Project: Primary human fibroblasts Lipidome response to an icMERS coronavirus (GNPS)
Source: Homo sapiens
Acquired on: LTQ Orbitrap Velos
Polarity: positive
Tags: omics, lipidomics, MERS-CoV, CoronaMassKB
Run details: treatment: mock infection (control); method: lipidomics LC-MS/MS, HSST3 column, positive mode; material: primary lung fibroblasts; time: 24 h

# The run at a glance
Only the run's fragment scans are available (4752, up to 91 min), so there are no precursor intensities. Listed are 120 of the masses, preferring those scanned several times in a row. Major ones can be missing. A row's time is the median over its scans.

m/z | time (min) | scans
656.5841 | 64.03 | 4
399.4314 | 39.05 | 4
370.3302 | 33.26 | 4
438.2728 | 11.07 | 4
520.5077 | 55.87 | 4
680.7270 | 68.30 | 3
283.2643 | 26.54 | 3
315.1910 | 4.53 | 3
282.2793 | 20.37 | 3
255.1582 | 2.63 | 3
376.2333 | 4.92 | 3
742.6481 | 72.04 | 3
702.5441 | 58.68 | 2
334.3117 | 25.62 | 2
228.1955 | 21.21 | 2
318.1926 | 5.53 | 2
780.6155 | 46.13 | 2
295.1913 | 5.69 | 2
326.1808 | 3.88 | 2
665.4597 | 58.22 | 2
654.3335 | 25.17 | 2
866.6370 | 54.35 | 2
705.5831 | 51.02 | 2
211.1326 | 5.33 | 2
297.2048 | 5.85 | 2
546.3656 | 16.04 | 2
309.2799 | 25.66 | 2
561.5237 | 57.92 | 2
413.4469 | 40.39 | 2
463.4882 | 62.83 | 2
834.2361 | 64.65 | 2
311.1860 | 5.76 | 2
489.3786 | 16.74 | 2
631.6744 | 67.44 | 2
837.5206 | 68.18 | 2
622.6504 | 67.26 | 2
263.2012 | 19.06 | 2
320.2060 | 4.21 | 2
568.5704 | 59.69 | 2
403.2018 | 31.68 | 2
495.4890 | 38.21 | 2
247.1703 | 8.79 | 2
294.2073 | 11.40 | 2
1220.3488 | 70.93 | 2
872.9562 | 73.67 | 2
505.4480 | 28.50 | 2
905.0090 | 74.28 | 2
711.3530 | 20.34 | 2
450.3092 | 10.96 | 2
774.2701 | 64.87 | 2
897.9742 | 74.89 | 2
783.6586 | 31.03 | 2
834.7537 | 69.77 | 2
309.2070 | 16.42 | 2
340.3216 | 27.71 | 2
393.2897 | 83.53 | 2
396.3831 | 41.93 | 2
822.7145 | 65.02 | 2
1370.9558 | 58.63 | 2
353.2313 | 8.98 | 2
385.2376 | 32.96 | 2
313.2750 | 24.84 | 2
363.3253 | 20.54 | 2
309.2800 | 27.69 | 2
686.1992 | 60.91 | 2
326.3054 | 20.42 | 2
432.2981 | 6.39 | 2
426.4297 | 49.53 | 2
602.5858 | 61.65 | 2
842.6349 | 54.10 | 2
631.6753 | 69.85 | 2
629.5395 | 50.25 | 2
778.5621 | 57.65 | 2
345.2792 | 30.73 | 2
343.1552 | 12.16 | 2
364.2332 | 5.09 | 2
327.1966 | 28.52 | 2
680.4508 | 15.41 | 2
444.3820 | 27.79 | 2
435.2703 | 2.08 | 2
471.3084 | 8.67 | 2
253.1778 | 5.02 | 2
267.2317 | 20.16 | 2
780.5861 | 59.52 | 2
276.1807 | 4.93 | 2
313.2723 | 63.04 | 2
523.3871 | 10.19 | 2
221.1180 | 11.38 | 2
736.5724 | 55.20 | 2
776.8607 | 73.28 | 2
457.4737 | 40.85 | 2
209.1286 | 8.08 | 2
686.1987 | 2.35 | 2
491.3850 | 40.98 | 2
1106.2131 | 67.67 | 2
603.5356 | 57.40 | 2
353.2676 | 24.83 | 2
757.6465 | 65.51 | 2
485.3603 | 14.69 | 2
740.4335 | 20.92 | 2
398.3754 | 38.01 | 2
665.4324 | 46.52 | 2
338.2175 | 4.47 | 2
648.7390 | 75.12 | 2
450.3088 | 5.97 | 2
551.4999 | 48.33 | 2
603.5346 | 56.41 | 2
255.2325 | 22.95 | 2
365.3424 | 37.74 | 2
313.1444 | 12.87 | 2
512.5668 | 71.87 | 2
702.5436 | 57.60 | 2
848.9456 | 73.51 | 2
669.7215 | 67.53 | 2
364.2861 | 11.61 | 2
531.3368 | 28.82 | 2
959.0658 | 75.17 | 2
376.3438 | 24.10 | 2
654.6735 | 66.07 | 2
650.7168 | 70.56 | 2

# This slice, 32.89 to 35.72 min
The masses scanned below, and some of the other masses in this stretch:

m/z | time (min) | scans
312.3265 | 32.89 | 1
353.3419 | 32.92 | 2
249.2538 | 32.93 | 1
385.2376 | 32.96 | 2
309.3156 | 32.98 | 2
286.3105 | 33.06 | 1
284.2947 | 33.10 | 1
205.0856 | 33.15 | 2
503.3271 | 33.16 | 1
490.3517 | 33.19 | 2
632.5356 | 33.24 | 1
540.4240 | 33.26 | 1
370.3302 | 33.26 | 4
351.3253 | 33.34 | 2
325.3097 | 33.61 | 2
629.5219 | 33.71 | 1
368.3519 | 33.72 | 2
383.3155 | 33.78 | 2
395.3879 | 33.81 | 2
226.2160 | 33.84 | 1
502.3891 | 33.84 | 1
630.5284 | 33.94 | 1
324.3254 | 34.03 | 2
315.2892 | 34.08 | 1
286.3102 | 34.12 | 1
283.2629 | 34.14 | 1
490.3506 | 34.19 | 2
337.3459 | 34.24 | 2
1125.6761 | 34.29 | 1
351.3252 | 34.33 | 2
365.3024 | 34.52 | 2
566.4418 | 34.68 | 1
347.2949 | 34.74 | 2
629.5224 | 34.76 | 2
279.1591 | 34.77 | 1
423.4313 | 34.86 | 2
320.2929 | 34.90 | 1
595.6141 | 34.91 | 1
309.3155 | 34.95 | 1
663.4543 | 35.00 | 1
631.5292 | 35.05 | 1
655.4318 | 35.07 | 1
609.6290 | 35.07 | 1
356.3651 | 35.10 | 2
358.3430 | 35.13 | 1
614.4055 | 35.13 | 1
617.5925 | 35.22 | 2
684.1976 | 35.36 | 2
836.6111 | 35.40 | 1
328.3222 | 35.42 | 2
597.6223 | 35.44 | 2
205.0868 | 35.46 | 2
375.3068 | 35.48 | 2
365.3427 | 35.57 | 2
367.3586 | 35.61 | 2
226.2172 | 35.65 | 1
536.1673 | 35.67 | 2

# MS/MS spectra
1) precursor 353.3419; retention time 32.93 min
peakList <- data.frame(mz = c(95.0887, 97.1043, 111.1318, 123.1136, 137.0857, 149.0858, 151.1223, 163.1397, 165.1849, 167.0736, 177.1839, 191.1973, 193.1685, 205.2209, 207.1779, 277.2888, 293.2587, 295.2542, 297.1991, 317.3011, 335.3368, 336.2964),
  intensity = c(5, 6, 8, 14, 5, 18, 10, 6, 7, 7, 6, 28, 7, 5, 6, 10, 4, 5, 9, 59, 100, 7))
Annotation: Composition C23H45O2+; not identified further. A better scan would help confirm this. Some main peaks are unassigned, so the spectrum may be mixed.

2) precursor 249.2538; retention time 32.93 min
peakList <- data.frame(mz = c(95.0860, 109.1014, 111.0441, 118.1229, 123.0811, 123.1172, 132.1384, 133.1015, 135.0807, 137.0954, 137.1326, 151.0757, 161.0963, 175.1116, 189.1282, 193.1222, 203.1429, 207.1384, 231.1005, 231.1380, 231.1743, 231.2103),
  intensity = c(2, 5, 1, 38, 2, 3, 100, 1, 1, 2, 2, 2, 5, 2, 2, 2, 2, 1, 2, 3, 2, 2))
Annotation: By mass alone: 132.1384 C7H18NO+, 118.1229 C6H16NO+. No confident formula. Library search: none.

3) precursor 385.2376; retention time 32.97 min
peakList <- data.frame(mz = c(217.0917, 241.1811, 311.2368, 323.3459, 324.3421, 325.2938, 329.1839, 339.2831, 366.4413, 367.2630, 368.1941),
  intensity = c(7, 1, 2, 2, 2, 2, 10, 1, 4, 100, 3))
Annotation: Composition C24H33O4+; not identified further. A better scan would help confirm this. Some main peaks are unassigned, so the spectrum may be mixed.

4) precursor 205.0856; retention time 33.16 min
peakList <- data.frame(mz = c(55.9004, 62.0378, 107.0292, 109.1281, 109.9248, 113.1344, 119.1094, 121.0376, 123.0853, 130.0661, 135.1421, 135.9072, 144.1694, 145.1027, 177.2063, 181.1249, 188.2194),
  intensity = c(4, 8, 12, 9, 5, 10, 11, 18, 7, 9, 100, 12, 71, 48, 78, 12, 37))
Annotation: Composition C12H13O3+; not identified further. A better scan would help confirm this. Some main peaks are unassigned, so the spectrum may be mixed.

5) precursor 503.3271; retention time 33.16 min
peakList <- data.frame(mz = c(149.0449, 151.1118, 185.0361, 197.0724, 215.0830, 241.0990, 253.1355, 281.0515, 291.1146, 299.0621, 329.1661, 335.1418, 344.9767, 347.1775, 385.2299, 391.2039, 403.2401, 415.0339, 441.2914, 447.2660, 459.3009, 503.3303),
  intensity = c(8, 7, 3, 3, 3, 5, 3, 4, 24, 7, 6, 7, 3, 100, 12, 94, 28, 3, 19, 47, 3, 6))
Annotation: Likely formula C30H47O4P ([M+H]+, ion C30H48O4P+).
Annotated peaks: 503.3303 = C30H48O4P+ precursor; 447.2660 = C26H40O4P+ loss of C4H8; 403.2401 = C24H36O3P+; 391.2039 = C22H32O4P+; 347.1775 = C20H28O3P+; 335.1418 = C18H24O4P+; 291.1146 = C16H20O3P+; 241.0990 = C12H18O3P+; 151.1118 = C10H15O+
Structure candidates for C30H47O4P [M+H]+, most likely first: bis(2,4-ditert-butylphenyl) 2-hydroxyethyl phosphite, CC(C)(C)c1ccc(OP(OCCO)Oc2ccc(C(C)(C)C)cc2C(C)(C)C)c(C(C)(C)C)c1, p=29%; not listed, p=71%

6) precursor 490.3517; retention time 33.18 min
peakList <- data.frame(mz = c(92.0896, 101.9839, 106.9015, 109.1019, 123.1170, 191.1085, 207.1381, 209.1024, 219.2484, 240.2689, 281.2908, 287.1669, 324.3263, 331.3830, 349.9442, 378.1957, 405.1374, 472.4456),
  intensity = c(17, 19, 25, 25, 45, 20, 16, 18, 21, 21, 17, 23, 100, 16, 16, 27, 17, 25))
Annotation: By mass alone: 123.1170 C9H15+, 109.1019 C8H13+. Formula candidates: C29H48NO5+ 0.22. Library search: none.

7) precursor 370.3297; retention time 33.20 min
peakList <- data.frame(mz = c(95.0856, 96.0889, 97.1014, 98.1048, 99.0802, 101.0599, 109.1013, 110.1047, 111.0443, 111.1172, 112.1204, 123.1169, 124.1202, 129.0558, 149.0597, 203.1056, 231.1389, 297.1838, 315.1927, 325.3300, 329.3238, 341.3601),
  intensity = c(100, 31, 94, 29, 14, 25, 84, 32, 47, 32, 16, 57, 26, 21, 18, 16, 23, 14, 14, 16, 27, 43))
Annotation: Best ion formula, uncertain: C22H44NO3+.
Annotated peaks: 129.0558 = C6H9O3+; 123.1169 = C9H15+; 111.1172 = C8H15+; 111.0443 = C6H7O2+; 109.1013 = C8H13+; 101.0599 = C5H9O2+; 99.0802 = C6H11O+; 97.1014 = C7H13+; 95.0856 = C7H11+

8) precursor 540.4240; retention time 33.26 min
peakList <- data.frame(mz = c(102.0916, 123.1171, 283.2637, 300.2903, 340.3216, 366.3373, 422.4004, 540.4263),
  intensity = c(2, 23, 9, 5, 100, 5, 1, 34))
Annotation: Likely formula C31H57NO6 ([M+H]+, ion C31H58NO6+).
Annotated peaks: 540.4263 = C31H58NO6+ precursor; 366.3373 = C23H44NO2+; 340.3216 = C21H42NO2+; 300.2903 = C18H38NO2+; 283.2637 = C18H35O2+; 123.1171 = C9H15+
Structure candidates for C31H57NO6 [M+H]+, most likely first: CCCCCCCCCCCCCCCC(=O)OCCN1C(C)(C)CC(OC(=O)CCC(=O)O)CC1(C)C (in silico), p=22%; not listed, p=78%

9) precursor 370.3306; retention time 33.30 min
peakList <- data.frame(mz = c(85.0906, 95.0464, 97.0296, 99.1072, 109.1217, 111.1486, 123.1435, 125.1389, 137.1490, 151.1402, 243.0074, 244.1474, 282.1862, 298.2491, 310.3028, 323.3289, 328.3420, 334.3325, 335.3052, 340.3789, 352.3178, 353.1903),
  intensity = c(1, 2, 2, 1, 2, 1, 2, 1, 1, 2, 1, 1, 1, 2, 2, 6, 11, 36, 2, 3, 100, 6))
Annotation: Composition C22H44NO3+; not identified further. A better scan would help confirm this.

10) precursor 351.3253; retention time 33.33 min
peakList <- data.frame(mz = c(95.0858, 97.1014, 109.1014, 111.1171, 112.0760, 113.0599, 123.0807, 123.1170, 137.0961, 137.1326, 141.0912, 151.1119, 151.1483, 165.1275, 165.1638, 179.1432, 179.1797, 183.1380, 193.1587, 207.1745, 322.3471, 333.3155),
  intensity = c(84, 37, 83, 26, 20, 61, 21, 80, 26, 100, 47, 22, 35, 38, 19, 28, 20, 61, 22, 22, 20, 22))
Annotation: Composition C23H43O2+; not identified further. A better scan would help confirm this.
Annotated peaks: 333.3155 = C23H41O+ loss of H2O; 207.1745 = C14H23O+; 193.1587 = C13H21O+; 183.1380 = C11H19O2+; 179.1797 = C13H23+; 179.1432 = C12H19O+; 165.1638 = C12H21+; 165.1275 = C11H17O+; 151.1483 = C11H19+; 151.1119 = C10H15O+; 141.0912 = C8H13O2+; 137.1326 = C10H17+; 137.0961 = C9H13O+; 123.1170 = C9H15+; 123.0807 = C8H11O+; 113.0599 = C6H9O2+; 111.1171 = C8H15+; 109.1014 = C8H13+; 97.1014 = C7H13+; 95.0858 = C7H11+

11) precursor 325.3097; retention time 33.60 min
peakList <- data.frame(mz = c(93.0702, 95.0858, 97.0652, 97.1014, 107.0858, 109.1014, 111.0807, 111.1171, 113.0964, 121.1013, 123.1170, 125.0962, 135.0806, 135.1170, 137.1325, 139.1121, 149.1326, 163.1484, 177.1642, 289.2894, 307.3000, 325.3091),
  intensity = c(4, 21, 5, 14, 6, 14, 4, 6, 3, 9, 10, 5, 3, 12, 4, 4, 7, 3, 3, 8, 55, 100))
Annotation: Likely formula C21H40O2 ([M+H]+, ion C21H41O2+).
Annotated peaks: 325.3091 = C21H41O2+ precursor; 307.3000 = C21H39O+ loss of H2O; 289.2894 = C21H37+ loss of 2 H2O; 177.1642 = C13H21+; 163.1484 = C12H19+; 149.1326 = C11H17+; 139.1121 = C9H15O+; 137.1325 = C10H17+; 135.1170 = C10H15+; 125.0962 = C8H13O+; 123.1170 = C9H15+; 121.1013 = C9H13+; 113.0964 = C7H13O+; 111.1171 = C8H15+; 111.0807 = C7H11O+; 109.1014 = C8H13+; 107.0858 = C8H11+; 97.1014 = C7H13+; 97.0652 = C6H9O+; 95.0858 = C7H11+; 93.0702 = C7H9+

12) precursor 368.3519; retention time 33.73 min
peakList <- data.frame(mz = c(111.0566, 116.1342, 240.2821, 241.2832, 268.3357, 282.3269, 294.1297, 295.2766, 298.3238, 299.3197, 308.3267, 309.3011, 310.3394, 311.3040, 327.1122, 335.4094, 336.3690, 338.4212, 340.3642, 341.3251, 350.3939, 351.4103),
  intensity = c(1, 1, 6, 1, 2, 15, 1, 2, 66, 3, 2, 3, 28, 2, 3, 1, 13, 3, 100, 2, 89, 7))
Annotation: Best ion formula, uncertain: C23H46NO2+. Some main peaks are unassigned, so the spectrum may be mixed.

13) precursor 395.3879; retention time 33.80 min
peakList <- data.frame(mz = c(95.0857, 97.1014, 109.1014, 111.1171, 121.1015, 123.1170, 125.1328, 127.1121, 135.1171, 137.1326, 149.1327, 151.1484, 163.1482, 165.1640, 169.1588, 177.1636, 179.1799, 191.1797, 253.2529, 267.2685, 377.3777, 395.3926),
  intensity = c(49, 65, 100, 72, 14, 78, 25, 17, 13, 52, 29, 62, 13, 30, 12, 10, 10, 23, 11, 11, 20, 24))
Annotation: Likely formula C26H50O2 ([M+H]+, ion C26H51O2+).
Annotated peaks: 395.3926 = C26H51O2+ precursor; 377.3777 = C26H49O+ loss of H2O; 267.2685 = C18H35O+; 253.2529 = C17H33O+; 191.1797 = C14H23+; 179.1799 = C13H23+; 177.1636 = C13H21+; 169.1588 = C11H21O+; 165.1640 = C12H21+; 163.1482 = C12H19+; 151.1484 = C11H19+; 149.1327 = C11H17+; 137.1326 = C10H17+; 135.1171 = C10H15+; 127.1121 = C8H15O+; 125.1328 = C9H17+; 123.1170 = C9H15+; 121.1015 = C9H13+; 111.1171 = C8H15+; 109.1014 = C8H13+; 97.1014 = C7H13+; 95.0857 = C7H11+

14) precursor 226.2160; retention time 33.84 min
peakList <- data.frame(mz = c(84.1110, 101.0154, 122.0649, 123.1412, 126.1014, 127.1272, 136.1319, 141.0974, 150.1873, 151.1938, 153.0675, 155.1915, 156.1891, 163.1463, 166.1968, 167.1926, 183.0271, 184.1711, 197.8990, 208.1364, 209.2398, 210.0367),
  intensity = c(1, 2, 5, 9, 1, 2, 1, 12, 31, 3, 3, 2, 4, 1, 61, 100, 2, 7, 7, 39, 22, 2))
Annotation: Best ion formula, uncertain: C14H28NO+. A better scan would help confirm this. Some main peaks are unassigned, so the spectrum may be mixed.

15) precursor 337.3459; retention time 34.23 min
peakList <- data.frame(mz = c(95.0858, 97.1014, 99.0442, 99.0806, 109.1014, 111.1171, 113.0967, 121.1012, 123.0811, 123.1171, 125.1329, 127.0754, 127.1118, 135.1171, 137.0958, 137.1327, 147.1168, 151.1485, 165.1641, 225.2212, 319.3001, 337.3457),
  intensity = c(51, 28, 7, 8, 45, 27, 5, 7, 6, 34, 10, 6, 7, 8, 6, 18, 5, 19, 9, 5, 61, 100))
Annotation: Likely formula C23H44O ([M+H]+, ion C23H45O+).
Annotated peaks: 337.3457 = C23H45O+ precursor; 225.2212 = C15H29O+; 165.1641 = C12H21+; 151.1485 = C11H19+; 137.1327 = C10H17+; 135.1171 = C10H15+; 127.1118 = C8H15O+; 125.1329 = C9H17+; 123.1171 = C9H15+; 121.1012 = C9H13+; 113.0967 = C7H13O+; 111.1171 = C8H15+; 109.1014 = C8H13+; 99.0806 = C6H11O+; 97.1014 = C7H13+; 95.0858 = C7H11+
Structure candidates for C23H44O [M+H]+, most likely first: tricos-14-en-6-one, CCCCCCCCC=CCCCCCCCC(=O)CCCCC, p=9%; tricos-14-en-2-one, CCCCCCCCC=CCCCCCCCCCCCC(C)=O, p=4%; not listed, p=87%

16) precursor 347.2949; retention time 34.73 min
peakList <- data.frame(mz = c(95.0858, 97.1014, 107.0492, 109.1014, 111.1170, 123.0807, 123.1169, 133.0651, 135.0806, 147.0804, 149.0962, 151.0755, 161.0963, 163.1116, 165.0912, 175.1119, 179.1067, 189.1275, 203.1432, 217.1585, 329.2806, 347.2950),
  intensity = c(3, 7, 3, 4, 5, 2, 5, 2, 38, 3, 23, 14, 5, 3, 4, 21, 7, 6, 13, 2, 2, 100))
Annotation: Best ion formula, uncertain: C23H39O2+.
Annotated peaks: 347.2950 = C23H39O2+ precursor; 217.1585 = C15H21O+; 203.1432 = C14H19O+; 189.1275 = C13H17O+; 179.1067 = C11H15O2+; 175.1119 = C12H15O+; 165.0912 = C10H13O2+; 163.1116 = C11H15O+; 161.0963 = C11H13O+; 151.0755 = C9H11O2+; 149.0962 = C10H13O+; 147.0804 = C10H11O+; 135.0806 = C9H11O+; 133.0651 = C9H9O+; 123.1169 = C9H15+; 123.0807 = C8H11O+; 111.1170 = C8H15+; 109.1014 = C8H13+; 107.0492 = C7H7O+; 97.1014 = C7H13+; 95.0858 = C7H11+

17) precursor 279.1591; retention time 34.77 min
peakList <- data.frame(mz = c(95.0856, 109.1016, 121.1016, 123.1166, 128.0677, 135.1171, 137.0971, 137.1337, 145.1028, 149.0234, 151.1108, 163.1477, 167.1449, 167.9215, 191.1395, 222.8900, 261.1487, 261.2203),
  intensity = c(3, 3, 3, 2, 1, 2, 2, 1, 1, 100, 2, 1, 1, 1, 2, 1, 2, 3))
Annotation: C16H22O4, [M+H]+: Dibutyl phthalate or an isomer (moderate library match). CCCCOC(=O)c1ccccc1C(=O)OCCCC.
Annotated peaks: 149.0234 = C8H5O3+; 137.1337 = C10H17+; 137.0971 = C9H13O+; 135.1171 = C10H15+; 123.1166 = C9H15+; 121.1016 = C9H13+; 109.1016 = C8H13+; 95.0856 = C7H11+

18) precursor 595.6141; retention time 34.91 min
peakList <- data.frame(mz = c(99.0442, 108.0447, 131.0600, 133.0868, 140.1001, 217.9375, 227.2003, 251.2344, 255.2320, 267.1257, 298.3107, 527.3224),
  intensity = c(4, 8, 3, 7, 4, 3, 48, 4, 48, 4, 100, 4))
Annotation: Composition C38H79N2O2+; not identified further.
Annotated peaks: 298.3107 = C19H40NO+; 255.2320 = C16H31O2+; 227.2003 = C14H27O2+

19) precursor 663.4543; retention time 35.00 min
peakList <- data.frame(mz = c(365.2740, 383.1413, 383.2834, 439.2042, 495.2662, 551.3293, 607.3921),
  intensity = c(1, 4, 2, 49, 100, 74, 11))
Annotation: [M+H]+ of Tris(2,4-di-tert-butylphenyl)phosphate (C42H63O4P); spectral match. CC(C)(C)c1ccc(OP(=O)(Oc2ccc(C(C)(C)C)cc2C(C)(C)C)Oc2ccc(C(C)(C)C)cc2C(C)(C)C)c(C(C)(C)C)c1.
Annotated peaks: 607.3921 = C38H56O4P+ loss of C4H8; 551.3293 = C34H48O4P+; 495.2662 = C30H40O4P+; 439.2042 = C26H32O4P+; 383.1413 = C22H24O4P+

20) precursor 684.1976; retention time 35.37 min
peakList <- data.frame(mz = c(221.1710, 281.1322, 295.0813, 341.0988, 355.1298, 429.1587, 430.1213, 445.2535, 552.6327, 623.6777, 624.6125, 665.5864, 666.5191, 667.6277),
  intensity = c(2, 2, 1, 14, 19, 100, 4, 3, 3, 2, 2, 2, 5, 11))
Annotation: Reads as siloxane background ion. A better scan would help confirm this.

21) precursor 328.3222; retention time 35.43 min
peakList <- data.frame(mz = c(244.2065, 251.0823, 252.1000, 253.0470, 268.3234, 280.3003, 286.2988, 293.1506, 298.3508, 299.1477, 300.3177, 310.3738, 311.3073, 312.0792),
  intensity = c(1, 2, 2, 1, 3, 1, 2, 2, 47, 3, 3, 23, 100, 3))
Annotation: Best ion formula, uncertain: C20H42NO2+. Some main peaks are unassigned, so the spectrum may be mixed.

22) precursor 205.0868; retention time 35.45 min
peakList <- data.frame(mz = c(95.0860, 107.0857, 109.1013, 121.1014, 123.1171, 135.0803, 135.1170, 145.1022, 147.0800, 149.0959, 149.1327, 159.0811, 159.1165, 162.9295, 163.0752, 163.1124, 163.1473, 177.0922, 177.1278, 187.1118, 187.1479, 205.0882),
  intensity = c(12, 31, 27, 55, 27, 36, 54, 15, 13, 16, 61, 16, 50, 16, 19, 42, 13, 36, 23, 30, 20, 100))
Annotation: Composition C12H13O3+; not identified further. A better scan would help confirm this.

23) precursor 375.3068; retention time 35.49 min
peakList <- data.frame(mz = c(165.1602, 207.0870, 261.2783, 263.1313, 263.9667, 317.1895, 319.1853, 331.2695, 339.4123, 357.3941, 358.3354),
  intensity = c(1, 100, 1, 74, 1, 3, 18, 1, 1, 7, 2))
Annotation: Best ion formula, uncertain: C28H39+. A better scan would help confirm this. Some main peaks are unassigned, so the spectrum may be mixed.

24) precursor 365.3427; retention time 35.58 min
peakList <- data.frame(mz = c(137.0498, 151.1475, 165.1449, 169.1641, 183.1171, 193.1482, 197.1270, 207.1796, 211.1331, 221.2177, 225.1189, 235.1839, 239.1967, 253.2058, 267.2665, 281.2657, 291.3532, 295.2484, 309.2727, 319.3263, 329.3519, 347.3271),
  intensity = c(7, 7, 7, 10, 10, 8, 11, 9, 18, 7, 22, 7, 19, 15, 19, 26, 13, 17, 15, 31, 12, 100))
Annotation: Composition C24H45O2+; not identified further. A better scan would help confirm this. Some main peaks are unassigned, so the spectrum may be mixed.

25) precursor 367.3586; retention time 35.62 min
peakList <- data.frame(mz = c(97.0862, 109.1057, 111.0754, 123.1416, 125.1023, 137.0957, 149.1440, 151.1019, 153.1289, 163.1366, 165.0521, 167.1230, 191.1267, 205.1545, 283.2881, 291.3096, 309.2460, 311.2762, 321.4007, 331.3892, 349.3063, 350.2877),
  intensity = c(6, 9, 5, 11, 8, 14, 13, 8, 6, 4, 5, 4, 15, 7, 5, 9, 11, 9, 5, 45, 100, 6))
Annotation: Composition C24H47O2+; not identified further. A better scan would help confirm this. Some main peaks are unassigned, so the spectrum may be mixed.

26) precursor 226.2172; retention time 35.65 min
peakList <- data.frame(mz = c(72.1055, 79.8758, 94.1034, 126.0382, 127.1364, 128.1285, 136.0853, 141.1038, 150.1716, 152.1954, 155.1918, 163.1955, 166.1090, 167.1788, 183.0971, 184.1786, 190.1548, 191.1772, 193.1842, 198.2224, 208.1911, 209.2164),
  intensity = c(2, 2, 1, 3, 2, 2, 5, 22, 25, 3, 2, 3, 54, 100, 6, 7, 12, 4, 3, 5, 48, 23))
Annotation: Best ion formula, uncertain: C14H28NO+. Some main peaks are unassigned, so the spectrum may be mixed.

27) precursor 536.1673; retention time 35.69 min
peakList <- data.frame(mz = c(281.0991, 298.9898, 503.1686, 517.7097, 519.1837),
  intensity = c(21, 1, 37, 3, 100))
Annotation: Reads as siloxane background ion. A better scan would help confirm this.

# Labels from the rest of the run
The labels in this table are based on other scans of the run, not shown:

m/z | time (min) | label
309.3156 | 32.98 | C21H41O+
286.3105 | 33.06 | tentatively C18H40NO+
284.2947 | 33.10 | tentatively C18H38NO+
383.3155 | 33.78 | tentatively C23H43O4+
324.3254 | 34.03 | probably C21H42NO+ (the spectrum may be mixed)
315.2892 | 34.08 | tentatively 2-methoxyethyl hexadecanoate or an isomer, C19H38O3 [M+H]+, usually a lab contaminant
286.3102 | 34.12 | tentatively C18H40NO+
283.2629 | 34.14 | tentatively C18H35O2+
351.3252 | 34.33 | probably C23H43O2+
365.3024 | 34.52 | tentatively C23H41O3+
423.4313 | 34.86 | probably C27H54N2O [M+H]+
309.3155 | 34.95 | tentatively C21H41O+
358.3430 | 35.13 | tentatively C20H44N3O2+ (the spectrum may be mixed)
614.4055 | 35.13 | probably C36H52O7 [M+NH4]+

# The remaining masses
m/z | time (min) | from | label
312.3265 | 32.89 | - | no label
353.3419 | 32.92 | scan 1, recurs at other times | probably C23H45O2+ (the spectrum may be mixed) (perhaps background, or a peak's tail)
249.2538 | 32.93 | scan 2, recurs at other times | no label (perhaps background, or a peak's tail)
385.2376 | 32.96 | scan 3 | probably C24H33O4+ (the spectrum may be mixed)
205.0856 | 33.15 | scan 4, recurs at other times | probably C12H13O3+ (the spectrum may be mixed) (perhaps background, or a peak's tail)
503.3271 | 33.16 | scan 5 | probably C30H47O4P [M+H]+
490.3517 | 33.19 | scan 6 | no label
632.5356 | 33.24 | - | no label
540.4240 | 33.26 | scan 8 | probably C31H57NO6 [M+H]+
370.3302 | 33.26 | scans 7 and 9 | tentatively C22H44NO3+
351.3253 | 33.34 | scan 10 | probably C23H43O2+
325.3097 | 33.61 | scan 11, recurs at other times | probably C21H40O2 [M+H]+ (perhaps background, or a peak's tail)
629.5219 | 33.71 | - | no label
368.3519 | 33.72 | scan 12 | tentatively C23H46NO2+ (the spectrum may be mixed)
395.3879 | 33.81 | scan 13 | probably C26H50O2 [M+H]+
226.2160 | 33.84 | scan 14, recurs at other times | tentatively C14H28NO+ (the spectrum may be mixed) (perhaps background, or a peak's tail)
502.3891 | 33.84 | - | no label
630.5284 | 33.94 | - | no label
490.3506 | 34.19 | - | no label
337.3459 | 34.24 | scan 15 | probably C23H44O [M+H]+
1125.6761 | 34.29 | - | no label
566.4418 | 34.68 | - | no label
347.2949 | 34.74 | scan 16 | tentatively C23H39O2+
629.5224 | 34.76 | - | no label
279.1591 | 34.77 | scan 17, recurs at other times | tentatively Dibutyl phthalate or an isomer, C16H22O4 [M+H]+, usually a lab contaminant (perhaps background, or a peak's tail)
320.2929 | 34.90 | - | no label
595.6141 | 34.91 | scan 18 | C38H79N2O2+
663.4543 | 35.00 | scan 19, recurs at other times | putatively Tris(2,4-di-tert-butylphenyl)phosphate, C42H63O4P [M+H]+, usually a lab contaminant (perhaps background, or a peak's tail)
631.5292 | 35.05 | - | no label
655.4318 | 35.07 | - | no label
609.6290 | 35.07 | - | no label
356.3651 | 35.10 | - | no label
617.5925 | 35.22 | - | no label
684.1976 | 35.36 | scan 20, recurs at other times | probably a siloxane background ion (perhaps background, or a peak's tail)
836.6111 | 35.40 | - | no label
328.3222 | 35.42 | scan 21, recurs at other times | tentatively C20H42NO2+ (the spectrum may be mixed) (perhaps background, or a peak's tail)
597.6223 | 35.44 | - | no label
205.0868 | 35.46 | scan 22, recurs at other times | probably C12H13O3+ (perhaps background, or a peak's tail)
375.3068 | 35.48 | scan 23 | tentatively C28H39+ (the spectrum may be mixed)
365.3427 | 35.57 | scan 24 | probably C24H45O2+ (the spectrum may be mixed)
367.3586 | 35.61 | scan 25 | probably C24H47O2+ (the spectrum may be mixed)
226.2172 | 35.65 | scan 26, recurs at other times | tentatively C14H28NO+ (the spectrum may be mixed) (perhaps background, or a peak's tail)
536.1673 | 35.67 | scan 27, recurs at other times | probably a siloxane background ion (perhaps background, or a peak's tail)